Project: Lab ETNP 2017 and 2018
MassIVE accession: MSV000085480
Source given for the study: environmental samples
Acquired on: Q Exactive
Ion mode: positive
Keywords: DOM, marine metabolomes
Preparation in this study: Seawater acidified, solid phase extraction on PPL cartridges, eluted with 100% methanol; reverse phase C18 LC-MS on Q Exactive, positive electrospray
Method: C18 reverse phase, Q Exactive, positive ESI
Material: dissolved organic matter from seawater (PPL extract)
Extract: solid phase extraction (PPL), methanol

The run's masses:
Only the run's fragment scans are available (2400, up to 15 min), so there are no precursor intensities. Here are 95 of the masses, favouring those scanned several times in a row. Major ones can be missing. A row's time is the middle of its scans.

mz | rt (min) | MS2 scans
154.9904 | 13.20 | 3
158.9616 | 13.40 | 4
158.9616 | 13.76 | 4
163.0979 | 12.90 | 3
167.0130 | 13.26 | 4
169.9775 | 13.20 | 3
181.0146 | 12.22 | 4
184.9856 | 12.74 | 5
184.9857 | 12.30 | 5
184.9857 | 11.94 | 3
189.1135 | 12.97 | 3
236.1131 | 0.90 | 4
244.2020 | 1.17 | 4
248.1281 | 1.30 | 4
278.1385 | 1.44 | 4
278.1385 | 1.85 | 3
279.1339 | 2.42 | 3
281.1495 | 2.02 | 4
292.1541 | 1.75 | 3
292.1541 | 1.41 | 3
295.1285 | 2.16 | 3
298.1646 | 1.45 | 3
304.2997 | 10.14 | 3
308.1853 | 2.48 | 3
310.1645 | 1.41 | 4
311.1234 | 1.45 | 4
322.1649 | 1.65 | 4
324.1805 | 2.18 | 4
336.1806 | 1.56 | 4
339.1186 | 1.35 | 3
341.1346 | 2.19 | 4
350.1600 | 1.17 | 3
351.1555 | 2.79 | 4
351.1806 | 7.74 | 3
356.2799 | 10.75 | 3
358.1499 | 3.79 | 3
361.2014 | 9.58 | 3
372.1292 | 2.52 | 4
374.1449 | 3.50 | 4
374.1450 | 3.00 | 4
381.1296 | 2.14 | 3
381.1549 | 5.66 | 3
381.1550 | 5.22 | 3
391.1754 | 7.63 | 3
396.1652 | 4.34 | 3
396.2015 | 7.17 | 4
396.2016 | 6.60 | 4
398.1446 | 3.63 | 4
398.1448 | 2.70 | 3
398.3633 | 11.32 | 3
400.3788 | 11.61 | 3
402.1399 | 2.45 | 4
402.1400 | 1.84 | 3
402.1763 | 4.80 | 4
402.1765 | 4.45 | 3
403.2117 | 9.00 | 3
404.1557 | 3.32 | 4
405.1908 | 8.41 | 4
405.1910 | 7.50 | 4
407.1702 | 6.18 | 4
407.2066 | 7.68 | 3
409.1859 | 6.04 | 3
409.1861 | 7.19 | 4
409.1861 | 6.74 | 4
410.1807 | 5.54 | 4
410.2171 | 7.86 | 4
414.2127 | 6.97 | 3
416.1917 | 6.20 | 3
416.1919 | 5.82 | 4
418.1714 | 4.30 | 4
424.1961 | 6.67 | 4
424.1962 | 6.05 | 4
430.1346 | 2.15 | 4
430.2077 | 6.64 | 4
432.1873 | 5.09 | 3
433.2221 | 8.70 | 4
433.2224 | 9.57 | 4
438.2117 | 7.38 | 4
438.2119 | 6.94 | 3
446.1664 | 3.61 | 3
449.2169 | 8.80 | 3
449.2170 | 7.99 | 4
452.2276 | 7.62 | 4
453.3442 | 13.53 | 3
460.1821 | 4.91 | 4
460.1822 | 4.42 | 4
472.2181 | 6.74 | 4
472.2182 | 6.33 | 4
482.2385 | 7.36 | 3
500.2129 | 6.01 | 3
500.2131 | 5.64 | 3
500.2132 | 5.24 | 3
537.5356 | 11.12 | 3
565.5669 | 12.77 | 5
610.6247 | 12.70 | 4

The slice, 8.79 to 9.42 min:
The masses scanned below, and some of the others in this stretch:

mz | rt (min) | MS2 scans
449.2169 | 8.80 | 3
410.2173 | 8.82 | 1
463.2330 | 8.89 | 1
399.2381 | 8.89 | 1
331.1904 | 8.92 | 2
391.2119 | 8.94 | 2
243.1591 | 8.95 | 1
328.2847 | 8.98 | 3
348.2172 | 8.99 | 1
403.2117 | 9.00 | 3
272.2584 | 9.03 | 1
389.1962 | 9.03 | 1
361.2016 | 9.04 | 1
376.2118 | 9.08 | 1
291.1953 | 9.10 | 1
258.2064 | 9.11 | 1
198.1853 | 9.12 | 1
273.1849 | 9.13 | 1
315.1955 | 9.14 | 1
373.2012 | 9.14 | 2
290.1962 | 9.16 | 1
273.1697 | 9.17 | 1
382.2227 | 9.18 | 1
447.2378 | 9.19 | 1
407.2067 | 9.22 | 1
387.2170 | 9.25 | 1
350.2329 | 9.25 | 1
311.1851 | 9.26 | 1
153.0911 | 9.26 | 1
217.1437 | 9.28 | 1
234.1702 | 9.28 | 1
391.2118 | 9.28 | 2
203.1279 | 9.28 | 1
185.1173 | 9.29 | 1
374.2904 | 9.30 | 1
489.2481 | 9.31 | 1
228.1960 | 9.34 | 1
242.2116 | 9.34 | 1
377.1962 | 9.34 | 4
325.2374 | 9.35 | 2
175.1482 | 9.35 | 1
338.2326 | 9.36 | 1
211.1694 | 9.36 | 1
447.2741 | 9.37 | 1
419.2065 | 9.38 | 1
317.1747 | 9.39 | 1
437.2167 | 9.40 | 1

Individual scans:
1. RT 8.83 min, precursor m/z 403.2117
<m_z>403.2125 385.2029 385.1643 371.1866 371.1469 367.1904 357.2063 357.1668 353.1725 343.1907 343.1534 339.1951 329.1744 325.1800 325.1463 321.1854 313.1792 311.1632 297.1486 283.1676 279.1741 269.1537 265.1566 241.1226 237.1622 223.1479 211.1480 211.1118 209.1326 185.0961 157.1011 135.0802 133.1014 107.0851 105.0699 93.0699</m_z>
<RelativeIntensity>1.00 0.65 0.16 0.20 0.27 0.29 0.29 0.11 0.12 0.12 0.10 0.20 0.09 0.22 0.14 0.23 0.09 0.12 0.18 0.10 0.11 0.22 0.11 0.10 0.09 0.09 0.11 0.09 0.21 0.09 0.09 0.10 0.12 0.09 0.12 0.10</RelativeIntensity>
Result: Composition C23H31O6+; not identified further.
Annotated peaks:
- m/z 403.2125 precursor
- m/z 371.1866 C22H27O5+ loss of CH4O
- m/z 367.1904 C23H27O4+ loss of 2 H2O
- m/z 357.2063 C22H29O4+ loss of CH2O2
- m/z 343.1907 C21H27O4+ loss of C2H4O2
- m/z 343.1534 C20H23O5+ loss of C3H8O
- m/z 339.1951 C22H27O3+ loss of CH2O2 + H2O
- m/z 329.1744 C20H25O4+ loss of C3H6O2
- m/z 325.1800 C21H25O3+ loss of C2H6O3
- m/z 321.1854 C22H25O2+
- m/z 313.1792 C20H25O3+ loss of C3H6O3
- m/z 311.1632 C20H23O3+ loss of C3H8O3
- m/z 297.1486 C19H21O3+
- m/z 279.1741 C20H23O+
- m/z 269.1537 C18H21O2+
- m/z 241.1226 C16H17O2+
- m/z 223.1479 C17H19+
- m/z 211.1480 C16H19+
- m/z 211.1118 C15H15O+
- m/z 209.1326 C16H17+
- m/z 185.0961 C13H13O+
- m/z 157.1011 C12H13+
- m/z 135.0802 C9H11O+
- m/z 133.1014 C10H13+
- m/z 107.0851 C8H11+
- m/z 105.0699 C8H9+
- m/z 93.0699 C7H9+

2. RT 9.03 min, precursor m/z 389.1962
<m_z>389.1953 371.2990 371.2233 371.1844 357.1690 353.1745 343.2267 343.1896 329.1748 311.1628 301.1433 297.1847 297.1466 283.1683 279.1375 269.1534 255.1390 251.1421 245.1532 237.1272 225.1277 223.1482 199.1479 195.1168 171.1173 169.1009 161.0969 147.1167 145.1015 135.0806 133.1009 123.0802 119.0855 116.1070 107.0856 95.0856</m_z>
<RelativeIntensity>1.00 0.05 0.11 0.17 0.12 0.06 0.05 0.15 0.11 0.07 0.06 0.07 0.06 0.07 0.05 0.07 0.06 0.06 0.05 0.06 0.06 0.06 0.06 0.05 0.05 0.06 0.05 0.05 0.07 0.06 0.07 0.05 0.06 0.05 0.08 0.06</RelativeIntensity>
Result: [M+H]+ of C22H28O6, probably Quassin, COC1=CC(C)C2CC3OC(=O)CC4C(C)=C(OC)C(=O)C(C2(C)C1=O)C34C.
Chance of each structure for C22H28O6 [M+H]+:
- 0.76 Quassin, COC1=CC(C)C2CC3OC(=O)CC4C(C)=C(OC)C(=O)C(C2(C)C1=O)C34C
- 0.07 COC1=CC(C)C2CC3OC(=O)C=C4C(C)C5OCOC5C(C43C)C2(C)C1=O
- 0.17 none of these
Annotated peaks:
- m/z 389.1953 precursor
- m/z 371.1844 C22H27O5+ loss of H2O
- m/z 357.1690 C21H25O5+ loss of CH4O
- m/z 353.1745 C22H25O4+ loss of 2 H2O
- m/z 343.1896 C21H27O4+ loss of CH2O2
- m/z 329.1748 C20H25O4+ loss of C2H4O2
- m/z 301.1433 C18H21O4+ loss of C4H8O2
- m/z 297.1847 C20H25O2+ loss of C2H4O4
- m/z 283.1683 C19H23O2+
- m/z 279.1375 C19H19O2+
- m/z 269.1534 C18H21O2+
- m/z 255.1390 C17H19O2+
- m/z 251.1421 C18H19O+
- m/z 245.1532 C16H21O2+
- m/z 237.1272 C17H17O+
- m/z 225.1277 C16H17O+
- m/z 223.1482 C17H19+
- m/z 199.1479 C15H19+
- m/z 195.1168 C15H15+
- m/z 171.1173 C13H15+
- m/z 169.1009 C13H13+
- m/z 161.0969 C11H13O+
- m/z 147.1167 C11H15+
- m/z 145.1015 C11H13+
- m/z 135.0806 C9H11O+
- m/z 133.1009 C10H13+
- m/z 123.0802 C8H11O+
- m/z 119.0855 C9H11+
- m/z 107.0856 C8H11+
- m/z 95.0856 C7H11+

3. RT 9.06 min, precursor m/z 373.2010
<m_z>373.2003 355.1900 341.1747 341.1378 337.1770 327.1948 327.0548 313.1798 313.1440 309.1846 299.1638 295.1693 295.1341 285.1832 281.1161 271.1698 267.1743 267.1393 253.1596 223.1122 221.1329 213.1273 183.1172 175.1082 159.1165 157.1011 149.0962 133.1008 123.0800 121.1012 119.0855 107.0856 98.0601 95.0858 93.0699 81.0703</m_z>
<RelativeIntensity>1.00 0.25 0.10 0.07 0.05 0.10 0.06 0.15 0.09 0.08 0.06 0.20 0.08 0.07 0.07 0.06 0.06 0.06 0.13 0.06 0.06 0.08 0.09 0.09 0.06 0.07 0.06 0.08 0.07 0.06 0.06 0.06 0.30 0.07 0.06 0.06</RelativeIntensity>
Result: Composition C22H29O5+; not identified further.
Chance of each structure:
- 0.26 Neoquassin, COC1=CC(C)C2CC3OC(O)CC4C(C)=C(OC)C(=O)C(C2(C)C1=O)C34C as [M+H-H2O]+
- 0.04 Nigakilactone F, COC1=CC(C)C2CC3OC(=O)CC4C(C)(O)C(OC)C(O)C(C2(C)C1=O)C34C as [M+H-2H2O]+
- 0.70 none of these
Annotated peaks:
- m/z 373.2003 precursor
- m/z 355.1900 C22H27O4+ loss of H2O
- m/z 341.1747 C21H25O4+ loss of CH4O
- m/z 327.1948 C21H27O3+ loss of CH2O2
- m/z 313.1798 C20H25O3+ loss of C2H4O2
- m/z 313.1440 C19H21O4+ loss of C3H8O
- m/z 309.1846 C21H25O2+ loss of CH2O2 + H2O
- m/z 299.1638 C19H23O3+ loss of C3H6O2
- m/z 295.1693 C20H23O2+ loss of C2H6O3
- m/z 271.1698 C18H23O2+
- m/z 267.1743 C19H23O+
- m/z 253.1596 C18H21O+
- m/z 223.1122 C16H15O+
- m/z 221.1329 C17H17+
- m/z 213.1273 C15H17O+
- m/z 183.1172 C14H15+
- m/z 159.1165 C12H15+
- m/z 157.1011 C12H13+
- m/z 149.0962 C10H13O+
- m/z 133.1008 C10H13+
- m/z 123.0800 C8H11O+
- m/z 121.1012 C9H13+
- m/z 119.0855 C9H11+
- m/z 107.0856 C8H11+
- m/z 95.0858 C7H11+
- m/z 93.0699 C7H9+
- m/z 81.0703 C6H9+

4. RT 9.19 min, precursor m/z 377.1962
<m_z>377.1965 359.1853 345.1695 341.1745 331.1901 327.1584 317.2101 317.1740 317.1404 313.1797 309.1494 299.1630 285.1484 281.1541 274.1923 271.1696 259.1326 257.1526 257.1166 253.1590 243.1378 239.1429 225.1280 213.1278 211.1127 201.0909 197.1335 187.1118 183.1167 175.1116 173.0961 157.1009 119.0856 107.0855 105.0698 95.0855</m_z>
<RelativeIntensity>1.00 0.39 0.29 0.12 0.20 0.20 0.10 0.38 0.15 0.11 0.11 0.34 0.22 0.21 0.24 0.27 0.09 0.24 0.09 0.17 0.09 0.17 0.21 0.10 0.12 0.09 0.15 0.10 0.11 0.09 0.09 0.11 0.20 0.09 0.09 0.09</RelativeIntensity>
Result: Ion C21H29O6+, likely [M+H]+ of C21H28O6; structure open. A better scan would help confirm this.
Chance of each structure for C21H28O6 [M+H]+:
- 0.10 picrasin B, COC1=C(C)C2CC(=O)OC3CC4C(C)CC(O)C(=O)C4(C)C(C1=O)C32C
- 0.06 12alpha-Hydroxy-13,18-dehydroparain, C=C1C(O)C(O)C2C3(C)C(=O)C(OC)=CC(C)C3CC3OC(=O)CC1C32C
- 0.03 COC1=CC(C)C2CC3OC(=O)CC4(O)C5(C)OC5CC(C2(C)C1=O)C34C
- 0.81 none of these
Annotated peaks:
- m/z 377.1965 precursor
- m/z 359.1853 C21H27O5+ loss of H2O
- m/z 345.1695 C20H25O5+ loss of CH4O
- m/z 341.1745 C21H25O4+ loss of 2 H2O
- m/z 331.1901 C20H27O4+ loss of CH2O2
- m/z 327.1584 C20H23O4+
- m/z 317.1740 C19H25O4+ loss of C2H4O2
- m/z 313.1797 C20H25O3+ loss of CH2O2 + H2O
- m/z 309.1494 C20H21O3+
- m/z 285.1484 C18H21O3+ loss of C3H8O3
- m/z 281.1541 C19H21O2+
- m/z 274.1923 C18H26O2+•
- m/z 271.1696 C18H23O2+
- m/z 259.1326 C16H19O3+
- m/z 257.1166 C16H17O3+
- m/z 253.1590 C18H21O+
- m/z 243.1378 C16H19O2+
- m/z 239.1429 C17H19O+
- m/z 225.1280 C16H17O+
- m/z 213.1278 C15H17O+
- m/z 211.1127 C15H15O+
- m/z 201.0909 C13H13O2+
- m/z 187.1118 C13H15O+
- m/z 183.1167 C14H15+
- m/z 175.1116 C12H15O+
- m/z 173.0961 C12H13O+
- m/z 157.1009 C12H13+
- m/z 119.0856 C9H11+
- m/z 107.0855 C8H11+
- m/z 105.0698 C8H9+
- m/z 95.0855 C7H11+

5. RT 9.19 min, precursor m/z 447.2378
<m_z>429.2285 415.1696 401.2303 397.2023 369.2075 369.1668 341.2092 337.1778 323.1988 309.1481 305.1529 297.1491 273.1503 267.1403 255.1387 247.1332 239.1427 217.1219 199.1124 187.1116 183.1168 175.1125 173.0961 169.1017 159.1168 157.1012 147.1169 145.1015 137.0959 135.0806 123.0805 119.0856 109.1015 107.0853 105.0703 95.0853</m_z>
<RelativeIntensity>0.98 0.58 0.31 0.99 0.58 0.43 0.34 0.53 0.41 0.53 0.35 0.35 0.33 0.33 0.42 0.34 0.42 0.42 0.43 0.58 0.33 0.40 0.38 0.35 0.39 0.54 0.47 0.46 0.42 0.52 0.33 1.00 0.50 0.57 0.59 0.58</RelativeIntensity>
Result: Composition C25H35O7+; not identified further.
Annotated peaks:
- m/z 429.2285 C25H33O6+ loss of H2O
- m/z 397.2023 C24H29O5+
- m/z 369.2075 C23H29O4+ loss of C2H6O3
- m/z 297.1491 C19H21O3+
- m/z 255.1387 C17H19O2+
- m/z 247.1332 C15H19O3+
- m/z 239.1427 C17H19O+
- m/z 217.1219 C14H17O2+
- m/z 199.1124 C14H15O+
- m/z 187.1116 C13H15O+
- m/z 183.1168 C14H15+
- m/z 175.1125 C12H15O+
- m/z 173.0961 C12H13O+
- m/z 169.1017 C13H13+
- m/z 159.1168 C12H15+
- m/z 157.1012 C12H13+
- m/z 147.1169 C11H15+
- m/z 145.1015 C11H13+
- m/z 137.0959 C9H13O+
- m/z 135.0806 C9H11O+
- m/z 123.0805 C8H11O+
- m/z 119.0856 C9H11+
- m/z 109.1015 C8H13+
- m/z 107.0853 C8H11+
- m/z 105.0703 C8H9+
- m/z 95.0853 C7H11+

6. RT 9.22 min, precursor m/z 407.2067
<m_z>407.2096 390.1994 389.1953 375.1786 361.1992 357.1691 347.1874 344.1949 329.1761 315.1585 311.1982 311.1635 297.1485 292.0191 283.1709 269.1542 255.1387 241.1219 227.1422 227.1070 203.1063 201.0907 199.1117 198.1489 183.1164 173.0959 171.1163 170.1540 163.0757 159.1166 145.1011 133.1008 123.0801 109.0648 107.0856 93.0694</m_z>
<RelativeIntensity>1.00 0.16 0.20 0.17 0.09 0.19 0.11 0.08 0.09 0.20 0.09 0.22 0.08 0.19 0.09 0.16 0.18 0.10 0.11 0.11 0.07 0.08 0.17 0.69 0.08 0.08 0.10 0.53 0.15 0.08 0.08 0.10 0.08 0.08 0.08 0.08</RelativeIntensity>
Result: Mass differences fit H2O to 389.1953, C6H12O6 to 227.1422. Fragments with one fitting formula: 171.1163 C13H15+, 170.1540 C10H20NO+, 159.1166 C12H15+, 145.1011 C11H13+, 133.1008 C10H13+, 123.0801 C8H11O+, 109.0648 C7H9O+, 107.0856 C8H11+, 93.0694 C7H9+.

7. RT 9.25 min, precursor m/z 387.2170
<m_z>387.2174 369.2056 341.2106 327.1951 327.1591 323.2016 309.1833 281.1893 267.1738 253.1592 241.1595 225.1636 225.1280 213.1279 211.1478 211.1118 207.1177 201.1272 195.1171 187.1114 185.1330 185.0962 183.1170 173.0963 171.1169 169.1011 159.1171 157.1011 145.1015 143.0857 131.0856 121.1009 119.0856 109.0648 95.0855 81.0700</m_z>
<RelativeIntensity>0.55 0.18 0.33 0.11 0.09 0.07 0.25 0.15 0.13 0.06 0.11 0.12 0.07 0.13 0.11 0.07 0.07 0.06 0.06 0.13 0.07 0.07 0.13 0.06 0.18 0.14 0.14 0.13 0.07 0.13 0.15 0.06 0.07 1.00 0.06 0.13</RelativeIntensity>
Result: Composition C23H31O5+; not identified further.
Annotated peaks:
- m/z 387.2174 precursor
- m/z 369.2056 C23H29O4+ loss of H2O
- m/z 341.2106 C22H29O3+ loss of CH2O2
- m/z 327.1951 C21H27O3+ loss of C2H4O2
- m/z 327.1591 C20H23O4+ loss of C3H8O
- m/z 323.2016 C22H27O2+ loss of CH2O2 + H2O
- m/z 281.1893 C20H25O+
- m/z 267.1738 C19H23O+
- m/z 253.1592 C18H21O+
- m/z 241.1595 C17H21O+
- m/z 225.1636 C17H21+
- m/z 225.1280 C16H17O+
- m/z 213.1279 C15H17O+
- m/z 211.1478 C16H19+
- m/z 211.1118 C15H15O+
- m/z 207.1177 C16H15+
- m/z 201.1272 C14H17O+
- m/z 195.1171 C15H15+
- m/z 187.1114 C13H15O+
- m/z 185.1330 C14H17+
- m/z 185.0962 C13H13O+
- m/z 183.1170 C14H15+
- m/z 173.0963 C12H13O+
- m/z 171.1169 C13H15+
- m/z 169.1011 C13H13+
- m/z 159.1171 C12H15+
- m/z 157.1011 C12H13+
- m/z 145.1015 C11H13+
- m/z 143.0857 C11H11+
- m/z 131.0856 C10H11+
- m/z 121.1009 C9H13+
- m/z 119.0856 C9H11+
- m/z 109.0648 C7H9O+
- m/z 95.0855 C7H11+
- m/z 81.0700 C6H9+

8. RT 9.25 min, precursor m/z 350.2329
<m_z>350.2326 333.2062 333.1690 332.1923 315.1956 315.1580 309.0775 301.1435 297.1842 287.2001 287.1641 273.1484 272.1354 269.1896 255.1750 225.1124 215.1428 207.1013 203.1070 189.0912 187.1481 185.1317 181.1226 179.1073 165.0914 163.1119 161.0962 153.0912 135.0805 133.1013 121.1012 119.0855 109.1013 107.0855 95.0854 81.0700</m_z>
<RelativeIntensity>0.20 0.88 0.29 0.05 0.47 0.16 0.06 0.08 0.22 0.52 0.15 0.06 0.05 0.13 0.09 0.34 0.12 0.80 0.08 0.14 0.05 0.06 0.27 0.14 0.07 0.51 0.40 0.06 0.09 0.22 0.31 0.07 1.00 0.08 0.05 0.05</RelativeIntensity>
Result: Ion C20H32NO4+, likely [M+NH4]+ of C20H28O4; structure open.
Annotated peaks:
- m/z 350.2326 precursor
- m/z 333.2062 C20H29O4+ loss of NH3
- m/z 315.1956 C20H27O3+ loss of H2O + NH3
- m/z 297.1842 C20H25O2+ loss of 2 H2O + NH3
- m/z 287.2001 C19H27O2+ loss of CH5NO2
- m/z 287.1641 C18H23O3+
- m/z 273.1484 C17H21O3+
- m/z 269.1896 C19H25O+
- m/z 255.1750 C18H23O+
- m/z 225.1124 C12H17O4+
- m/z 215.1428 C15H19O+
- m/z 207.1013 C12H15O3+
- m/z 203.1070 C13H15O2+
- m/z 189.0912 C12H13O2+
- m/z 187.1481 C14H19+
- m/z 185.1317 C14H17+
- m/z 181.1226 C11H17O2+
- m/z 179.1073 C11H15O2+
- m/z 165.0914 C10H13O2+
- m/z 163.1119 C11H15O+
- m/z 161.0962 C11H13O+
- m/z 153.0912 C9H13O2+
- m/z 135.0805 C9H11O+
- m/z 133.1013 C10H13+
- m/z 121.1012 C9H13+
- m/z 119.0855 C9H11+
- m/z 109.1013 C8H13+
- m/z 107.0855 C8H11+
- m/z 95.0854 C7H11+
- m/z 81.0700 C6H9+

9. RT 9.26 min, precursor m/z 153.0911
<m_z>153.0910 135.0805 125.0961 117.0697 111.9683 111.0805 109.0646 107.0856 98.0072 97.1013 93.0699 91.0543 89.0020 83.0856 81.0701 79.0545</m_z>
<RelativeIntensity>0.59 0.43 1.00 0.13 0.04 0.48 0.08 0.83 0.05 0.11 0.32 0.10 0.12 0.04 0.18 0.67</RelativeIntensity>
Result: Composition C9H13O2+; not identified further. May be an in-source fragment.
Annotated peaks:
- m/z 153.0910 precursor
- m/z 135.0805 C9H11O+ loss of H2O
- m/z 125.0961 C8H13O+ loss of CO
- m/z 117.0697 C9H9+ loss of 2 H2O
- m/z 111.0805 C7H11O+ loss of C2H2O
- m/z 109.0646 C7H9O+ loss of C2H4O
- m/z 107.0856 C8H11+ loss of CH2O2
- m/z 97.1013 C7H13+ loss of C2O2
- m/z 93.0699 C7H9+ loss of C2H4O2
- m/z 91.0543 C7H7+ loss of C2H6O2
- m/z 83.0856 C6H11+ loss of C3H2O2
- m/z 81.0701 C6H9+ loss of C3H4O2
- m/z 79.0545 C6H7+ loss of C3H6O2

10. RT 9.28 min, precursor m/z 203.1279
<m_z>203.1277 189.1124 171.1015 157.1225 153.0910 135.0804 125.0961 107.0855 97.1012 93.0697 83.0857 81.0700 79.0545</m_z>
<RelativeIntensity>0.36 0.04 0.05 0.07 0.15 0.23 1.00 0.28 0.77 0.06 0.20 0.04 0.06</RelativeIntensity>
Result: Composition C10H19O4+; not identified further. May be an in-source fragment.
Annotated peaks:
- m/z 203.1277 precursor
- m/z 189.1124 C9H17O4+ loss of CH2
- m/z 171.1015 C9H15O3+ loss of CH4O
- m/z 157.1225 C9H17O2+ loss of CH2O2
- m/z 153.0910 C9H13O2+
- m/z 135.0804 C9H11O+
- m/z 125.0961 C8H13O+ loss of C2H6O3
- m/z 107.0855 C8H11+
- m/z 97.1012 C7H13+
- m/z 93.0697 C7H9+
- m/z 83.0857 C6H11+
- m/z 81.0700 C6H9+
- m/z 79.0545 C6H7+

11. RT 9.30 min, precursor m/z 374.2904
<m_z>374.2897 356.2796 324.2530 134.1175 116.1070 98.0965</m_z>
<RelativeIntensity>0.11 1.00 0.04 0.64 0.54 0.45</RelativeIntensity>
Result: Best ion formula, uncertain: C20H40NO5+.
Annotated peaks:
- m/z 374.2897 precursor
- m/z 356.2796 C20H38NO4+ loss of H2O
- m/z 324.2530 C19H34NO3+
- m/z 134.1175 C6H16NO2+
- m/z 116.1070 C6H14NO+
- m/z 98.0965 C6H12N+

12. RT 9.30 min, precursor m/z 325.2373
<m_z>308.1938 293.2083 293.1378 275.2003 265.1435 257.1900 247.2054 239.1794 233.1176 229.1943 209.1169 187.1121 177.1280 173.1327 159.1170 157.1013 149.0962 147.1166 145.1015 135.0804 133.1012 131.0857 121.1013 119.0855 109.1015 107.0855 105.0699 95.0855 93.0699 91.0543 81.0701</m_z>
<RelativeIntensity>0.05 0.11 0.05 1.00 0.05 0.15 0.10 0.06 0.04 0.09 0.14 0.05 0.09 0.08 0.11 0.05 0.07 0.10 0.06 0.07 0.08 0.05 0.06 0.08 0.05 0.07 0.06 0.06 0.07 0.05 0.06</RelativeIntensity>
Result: Ion C19H33O4+, likely [M+H]+ of C19H32O4; structure open.
Annotated peaks:
- m/z 275.2003 C18H27O2+
- m/z 257.1900 C18H25O+
- m/z 247.2054 C17H27O+ loss of C2H6O3
- m/z 239.1794 C18H23+
- m/z 229.1943 C17H25+
- m/z 209.1169 C12H17O3+
- m/z 177.1280 C12H17O+
- m/z 173.1327 C13H17+
- m/z 159.1170 C12H15+
- m/z 157.1013 C12H13+
- m/z 149.0962 C10H13O+
- m/z 147.1166 C11H15+
- m/z 145.1015 C11H13+
- m/z 135.0804 C9H11O+
- m/z 133.1012 C10H13+
- m/z 131.0857 C10H11+
- m/z 121.1013 C9H13+
- m/z 119.0855 C9H11+
- m/z 109.1015 C8H13+
- m/z 107.0855 C8H11+
- m/z 105.0699 C8H9+
- m/z 95.0855 C7H11+
- m/z 93.0699 C7H9+
- m/z 91.0543 C7H7+
- m/z 81.0701 C6H9+

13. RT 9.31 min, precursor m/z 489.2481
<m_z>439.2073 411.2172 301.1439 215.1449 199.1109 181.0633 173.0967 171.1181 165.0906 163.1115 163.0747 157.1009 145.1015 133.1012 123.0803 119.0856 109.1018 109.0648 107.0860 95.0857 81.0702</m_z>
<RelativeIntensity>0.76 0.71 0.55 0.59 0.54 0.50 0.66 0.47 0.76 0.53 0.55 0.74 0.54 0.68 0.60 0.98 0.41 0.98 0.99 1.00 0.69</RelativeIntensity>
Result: Best ion formula, uncertain: C27H37O8+.
Annotated peaks:
- m/z 411.2172 C25H31O5+ loss of C2H6O3
- m/z 301.1439 C18H21O4+
- m/z 199.1109 C14H15O+
- m/z 173.0967 C12H13O+
- m/z 165.0906 C10H13O2+
- m/z 163.1115 C11H15O+
- m/z 163.0747 C10H11O2+
- m/z 157.1009 C12H13+
- m/z 145.1015 C11H13+
- m/z 133.1012 C10H13+
- m/z 123.0803 C8H11O+
- m/z 119.0856 C9H11+
- m/z 109.1018 C8H13+
- m/z 109.0648 C7H9O+
- m/z 107.0860 C8H11+
- m/z 95.0857 C7H11+
- m/z 81.0702 C6H9+

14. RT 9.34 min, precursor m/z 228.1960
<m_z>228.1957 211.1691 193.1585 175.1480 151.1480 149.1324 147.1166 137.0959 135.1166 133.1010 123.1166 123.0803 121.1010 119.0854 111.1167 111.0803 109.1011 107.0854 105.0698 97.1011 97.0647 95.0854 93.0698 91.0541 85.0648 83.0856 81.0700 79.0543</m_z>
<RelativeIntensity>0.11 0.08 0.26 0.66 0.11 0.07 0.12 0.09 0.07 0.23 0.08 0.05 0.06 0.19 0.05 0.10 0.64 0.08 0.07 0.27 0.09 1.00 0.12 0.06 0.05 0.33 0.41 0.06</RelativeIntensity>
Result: Composition C13H26NO2+; not identified further. Likely class: Fatty Acyls.
Annotated peaks:
- m/z 228.1957 precursor
- m/z 211.1691 C13H23O2+ loss of NH3
- m/z 193.1585 C13H21O+ loss of H2O + NH3
- m/z 175.1480 C13H19+ loss of 2 H2O + NH3
- m/z 151.1480 C11H19+ loss of C2H7NO2
- m/z 149.1324 C11H17+
- m/z 147.1166 C11H15+
- m/z 135.1166 C10H15+
- m/z 133.1010 C10H13+
- m/z 123.1166 C9H15+
- m/z 123.0803 C8H11O+
- m/z 121.1010 C9H13+
- m/z 119.0854 C9H11+
- m/z 111.1167 C8H15+
- m/z 111.0803 C7H11O+
- m/z 109.1011 C8H13+
- m/z 107.0854 C8H11+
- m/z 105.0698 C8H9+
- m/z 97.1011 C7H13+
- m/z 97.0647 C6H9O+
- m/z 95.0854 C7H11+
- m/z 93.0698 C7H9+
- m/z 91.0541 C7H7+
- m/z 85.0648 C5H9O+
- m/z 83.0856 C6H11+
- m/z 81.0700 C6H9+
- m/z 79.0543 C6H7+

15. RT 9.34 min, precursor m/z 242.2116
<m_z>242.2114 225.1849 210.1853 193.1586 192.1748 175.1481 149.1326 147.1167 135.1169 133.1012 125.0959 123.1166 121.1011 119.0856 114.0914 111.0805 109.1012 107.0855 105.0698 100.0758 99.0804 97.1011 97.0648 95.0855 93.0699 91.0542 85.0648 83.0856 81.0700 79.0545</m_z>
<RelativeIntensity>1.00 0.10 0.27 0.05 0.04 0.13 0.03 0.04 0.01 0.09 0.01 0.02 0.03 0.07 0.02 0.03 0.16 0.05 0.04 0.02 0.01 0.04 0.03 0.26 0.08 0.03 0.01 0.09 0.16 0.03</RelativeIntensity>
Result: Composition C14H28NO2+; not identified further.
Annotated peaks:
- m/z 242.2114 precursor
- m/z 225.1849 C14H25O2+ loss of NH3
- m/z 210.1853 C13H24NO+ loss of CH4O
- m/z 193.1586 C13H21O+
- m/z 192.1748 C13H22N+
- m/z 175.1481 C13H19+
- m/z 149.1326 C11H17+
- m/z 147.1167 C11H15+
- m/z 133.1012 C10H13+
- m/z 125.0959 C8H13O+
- m/z 123.1166 C9H15+
- m/z 121.1011 C9H13+
- m/z 119.0856 C9H11+
- m/z 114.0914 C6H12NO+
- m/z 111.0805 C7H11O+
- m/z 109.1012 C8H13+
- m/z 107.0855 C8H11+
- m/z 105.0698 C8H9+
- m/z 100.0758 C5H10NO+
- m/z 99.0804 C6H11O+
- m/z 97.1011 C7H13+
- m/z 97.0648 C6H9O+
- m/z 95.0855 C7H11+
- m/z 93.0699 C7H9+
- m/z 91.0542 C7H7+
- m/z 85.0648 C5H9O+
- m/z 83.0856 C6H11+
- m/z 81.0700 C6H9+
- m/z 79.0545 C6H7+

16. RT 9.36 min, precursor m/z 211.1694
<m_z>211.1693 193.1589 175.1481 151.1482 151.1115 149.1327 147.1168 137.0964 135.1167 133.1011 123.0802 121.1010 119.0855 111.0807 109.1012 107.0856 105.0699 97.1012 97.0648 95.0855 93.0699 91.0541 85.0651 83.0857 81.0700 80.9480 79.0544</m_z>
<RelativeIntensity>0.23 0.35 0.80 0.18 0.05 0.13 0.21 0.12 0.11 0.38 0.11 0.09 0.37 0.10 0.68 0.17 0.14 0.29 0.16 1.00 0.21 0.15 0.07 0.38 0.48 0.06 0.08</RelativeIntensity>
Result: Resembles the [M+H-H2O]+ spectrum of 3-hydroxylauric acid (CCCCCCCCCC(O)CC(=O)O, m/z 199.1693); the precursor differs by +C. Ion formula C13H23O2+. The formula is firmer than the structure.
Annotated peaks:
- m/z 211.1693 precursor
- m/z 193.1589 C13H21O+ loss of H2O
- m/z 175.1481 C13H19+ loss of 2 H2O
- m/z 151.1482 C11H19+ loss of C2H4O2
- m/z 151.1115 C10H15O+ loss of C3H8O
- m/z 149.1327 C11H17+ loss of C2H6O2
- m/z 147.1168 C11H15+
- m/z 137.0964 C9H13O+ loss of C4H10O
- m/z 135.1167 C10H15+ loss of C3H8O2
- m/z 133.1011 C10H13+
- m/z 123.0802 C8H11O+ loss of C5H12O
- m/z 121.1010 C9H13+ loss of C4H10O2
- m/z 111.0807 C7H11O+
- m/z 109.1012 C8H13+
- m/z 107.0856 C8H11+
- m/z 105.0699 C8H9+
- m/z 97.1012 C7H13+
- m/z 97.0648 C6H9O+
- m/z 95.0855 C7H11+
- m/z 93.0699 C7H9+
- m/z 91.0541 C7H7+
- m/z 85.0651 C5H9O+
- m/z 83.0857 C6H11+
- m/z 81.0700 C6H9+
- m/z 79.0544 C6H7+

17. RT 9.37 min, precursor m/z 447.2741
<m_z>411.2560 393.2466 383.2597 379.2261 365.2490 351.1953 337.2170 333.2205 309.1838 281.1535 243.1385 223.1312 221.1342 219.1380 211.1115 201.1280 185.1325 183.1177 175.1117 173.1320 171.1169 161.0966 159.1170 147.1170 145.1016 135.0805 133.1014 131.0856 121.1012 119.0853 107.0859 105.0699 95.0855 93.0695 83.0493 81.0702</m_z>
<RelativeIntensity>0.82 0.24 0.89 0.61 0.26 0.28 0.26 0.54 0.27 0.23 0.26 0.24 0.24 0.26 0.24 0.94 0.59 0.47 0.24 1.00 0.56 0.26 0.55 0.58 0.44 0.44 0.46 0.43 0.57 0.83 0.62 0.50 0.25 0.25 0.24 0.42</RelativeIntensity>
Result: Composition C26H39O6+; not identified further.
Annotated peaks:
- m/z 379.2261 C25H31O3+
- m/z 365.2490 C25H33O2+
- m/z 351.1953 C23H27O3+
- m/z 337.2170 C23H29O2+
- m/z 333.2205 C24H29O+
- m/z 243.1385 C16H19O2+
- m/z 219.1380 C14H19O2+
- m/z 211.1115 C15H15O+
- m/z 201.1280 C14H17O+
- m/z 185.1325 C14H17+
- m/z 183.1177 C14H15+
- m/z 175.1117 C12H15O+
- m/z 173.1320 C13H17+
- m/z 171.1169 C13H15+
- m/z 161.0966 C11H13O+
- m/z 159.1170 C12H15+
- m/z 147.1170 C11H15+
- m/z 145.1016 C11H13+
- m/z 135.0805 C9H11O+
- m/z 133.1014 C10H13+
- m/z 131.0856 C10H11+
- m/z 121.1012 C9H13+
- m/z 119.0853 C9H11+
- m/z 107.0859 C8H11+
- m/z 105.0699 C8H9+
- m/z 95.0855 C7H11+
- m/z 93.0695 C7H9+
- m/z 83.0493 C5H7O+
- m/z 81.0702 C6H9+

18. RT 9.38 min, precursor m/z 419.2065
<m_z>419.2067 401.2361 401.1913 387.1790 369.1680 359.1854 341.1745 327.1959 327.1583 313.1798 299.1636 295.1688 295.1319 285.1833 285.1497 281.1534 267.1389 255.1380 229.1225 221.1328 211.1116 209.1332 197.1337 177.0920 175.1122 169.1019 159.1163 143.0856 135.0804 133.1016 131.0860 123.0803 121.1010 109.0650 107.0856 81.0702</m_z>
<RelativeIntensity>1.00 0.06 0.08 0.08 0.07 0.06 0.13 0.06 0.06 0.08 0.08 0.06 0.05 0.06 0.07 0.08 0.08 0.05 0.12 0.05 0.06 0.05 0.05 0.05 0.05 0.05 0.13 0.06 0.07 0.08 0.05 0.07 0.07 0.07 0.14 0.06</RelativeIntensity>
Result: Composition C23H31O7+; not identified further. Likely class: Prenol lipids.
Annotated peaks:
- m/z 419.2067 precursor
- m/z 387.1790 C22H27O6+ loss of CH4O
- m/z 359.1854 C21H27O5+ loss of C2H4O2
- m/z 341.1745 C21H25O4+ loss of C2H6O3
- m/z 327.1959 C21H27O3+ loss of C2H4O4
- m/z 327.1583 C20H23O4+ loss of C3H8O3
- m/z 313.1798 C20H25O3+
- m/z 299.1636 C19H23O3+
- m/z 295.1688 C20H23O2+
- m/z 281.1534 C19H21O2+
- m/z 267.1389 C18H19O2+
- m/z 255.1380 C17H19O2+
- m/z 229.1225 C15H17O2+
- m/z 221.1328 C17H17+
- m/z 211.1116 C15H15O+
- m/z 209.1332 C16H17+
- m/z 177.0920 C11H13O2+
- m/z 175.1122 C12H15O+
- m/z 169.1019 C13H13+
- m/z 159.1163 C12H15+
- m/z 143.0856 C11H11+
- m/z 135.0804 C9H11O+
- m/z 133.1016 C10H13+
- m/z 131.0860 C10H11+
- m/z 123.0803 C8H11O+
- m/z 121.1010 C9H13+
- m/z 109.0650 C7H9O+
- m/z 107.0856 C8H11+
- m/z 81.0702 C6H9+

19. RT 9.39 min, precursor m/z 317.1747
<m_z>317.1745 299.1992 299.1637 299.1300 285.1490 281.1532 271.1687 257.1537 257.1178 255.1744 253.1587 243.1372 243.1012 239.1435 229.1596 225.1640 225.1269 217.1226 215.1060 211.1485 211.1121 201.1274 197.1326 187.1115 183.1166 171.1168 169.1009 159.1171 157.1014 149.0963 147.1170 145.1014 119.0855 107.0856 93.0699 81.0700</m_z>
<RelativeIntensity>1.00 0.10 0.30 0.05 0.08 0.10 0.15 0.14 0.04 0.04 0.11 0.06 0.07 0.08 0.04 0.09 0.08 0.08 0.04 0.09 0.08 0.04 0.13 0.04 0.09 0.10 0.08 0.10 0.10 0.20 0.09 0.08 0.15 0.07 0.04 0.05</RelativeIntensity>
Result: Composition C19H25O4+; not identified further.
Annotated peaks:
- m/z 317.1745 precursor
- m/z 299.1637 C19H23O3+ loss of H2O
- m/z 285.1490 C18H21O3+ loss of CH4O
- m/z 281.1532 C19H21O2+ loss of 2 H2O
- m/z 271.1687 C18H23O2+ loss of CH2O2
- m/z 257.1537 C17H21O2+ loss of C2H4O2
- m/z 257.1178 C16H17O3+ loss of C3H8O
- m/z 255.1744 C18H23O+ loss of CH2O3
- m/z 253.1587 C18H21O+ loss of CH2O2 + H2O
- m/z 243.1372 C16H19O2+ loss of C3H6O2
- m/z 243.1012 C15H15O3+ loss of C4H10O
- m/z 239.1435 C17H19O+ loss of C2H6O3
- m/z 229.1596 C16H21O+ loss of C3H4O3
- m/z 225.1640 C17H21+ loss of C2H4O4
- m/z 225.1269 C16H17O+ loss of C3H8O3
- m/z 217.1226 C14H17O2+
- m/z 215.1060 C14H15O2+
- m/z 211.1485 C16H19+
- m/z 211.1121 C15H15O+
- m/z 201.1274 C14H17O+
- m/z 197.1326 C15H17+
- m/z 187.1115 C13H15O+
- m/z 183.1166 C14H15+
- m/z 171.1168 C13H15+
- m/z 169.1009 C13H13+
- m/z 159.1171 C12H15+
- m/z 157.1014 C12H13+
- m/z 149.0963 C10H13O+
- m/z 147.1170 C11H15+
- m/z 145.1014 C11H13+
- m/z 119.0855 C9H11+
- m/z 107.0856 C8H11+
- m/z 93.0699 C7H9+
- m/z 81.0700 C6H9+

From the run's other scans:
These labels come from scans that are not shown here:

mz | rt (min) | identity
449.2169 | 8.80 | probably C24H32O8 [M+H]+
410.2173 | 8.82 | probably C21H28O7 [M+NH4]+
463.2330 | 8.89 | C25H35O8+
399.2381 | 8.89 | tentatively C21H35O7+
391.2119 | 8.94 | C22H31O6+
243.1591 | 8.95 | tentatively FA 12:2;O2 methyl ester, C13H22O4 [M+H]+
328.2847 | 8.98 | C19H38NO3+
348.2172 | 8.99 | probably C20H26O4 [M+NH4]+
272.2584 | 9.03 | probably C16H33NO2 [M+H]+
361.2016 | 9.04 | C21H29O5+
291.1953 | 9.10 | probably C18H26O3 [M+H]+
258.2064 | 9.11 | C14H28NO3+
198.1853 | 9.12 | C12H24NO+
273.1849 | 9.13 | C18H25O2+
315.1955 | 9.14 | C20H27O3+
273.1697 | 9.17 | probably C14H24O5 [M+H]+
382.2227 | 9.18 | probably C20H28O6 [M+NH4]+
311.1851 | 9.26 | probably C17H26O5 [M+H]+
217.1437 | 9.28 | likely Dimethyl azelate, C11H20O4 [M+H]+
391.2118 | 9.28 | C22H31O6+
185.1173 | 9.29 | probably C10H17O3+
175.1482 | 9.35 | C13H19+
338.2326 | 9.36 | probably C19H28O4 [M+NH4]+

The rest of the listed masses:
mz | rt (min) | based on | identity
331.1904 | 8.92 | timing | probably [M+H]+ of the molecule that gives 348.2172 (C20H26O4)
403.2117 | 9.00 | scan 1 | C23H31O6+
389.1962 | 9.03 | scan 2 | likely Quassin, C22H28O6 [M+H]+
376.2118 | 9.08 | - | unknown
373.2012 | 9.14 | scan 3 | C22H29O5+
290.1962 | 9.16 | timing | probably [M+NH4]+ of the molecule that gives 273.1697 (C14H24O5)
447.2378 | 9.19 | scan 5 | C25H35O7+
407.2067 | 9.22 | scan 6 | unknown
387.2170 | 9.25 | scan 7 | C23H31O5+
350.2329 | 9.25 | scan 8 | probably C20H28O4 [M+NH4]+
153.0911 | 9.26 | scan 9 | C9H13O2+
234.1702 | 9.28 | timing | probably [M+NH4]+ of the molecule that gives 217.1437 (likely Dimethyl azelate)
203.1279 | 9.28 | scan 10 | C10H19O4+
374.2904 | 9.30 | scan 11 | tentatively C20H40NO5+
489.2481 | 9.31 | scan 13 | tentatively C27H37O8+
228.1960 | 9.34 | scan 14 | C13H26NO2+
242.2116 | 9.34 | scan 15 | C14H28NO2+
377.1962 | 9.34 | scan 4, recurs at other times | probably C21H28O6 [M+H]+ (perhaps background, or a peak's tail)
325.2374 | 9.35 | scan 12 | probably C19H32O4 [M+H]+
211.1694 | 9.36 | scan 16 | C13H23O2+
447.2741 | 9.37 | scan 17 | C26H39O6+
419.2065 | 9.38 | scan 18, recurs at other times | C23H31O7+ (perhaps background, or a peak's tail)
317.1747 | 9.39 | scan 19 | C19H25O4+
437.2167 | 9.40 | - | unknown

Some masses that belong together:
- At 8.99 min, 2 masses probably come from one molecule, C20H26O4: 348.2172 [M+NH4]+ and 331.1904 [M+H]+.
- At 9.17 min, 2 masses probably come from one molecule, C14H24O5: 273.1697 [M+H]+ and 290.1962 [M+NH4]+.
- At 9.28 min, 2 masses probably come from one molecule, likely Dimethyl azelate (C11H20O4): 217.1437 [M+H]+ and 234.1702 [M+NH4]+.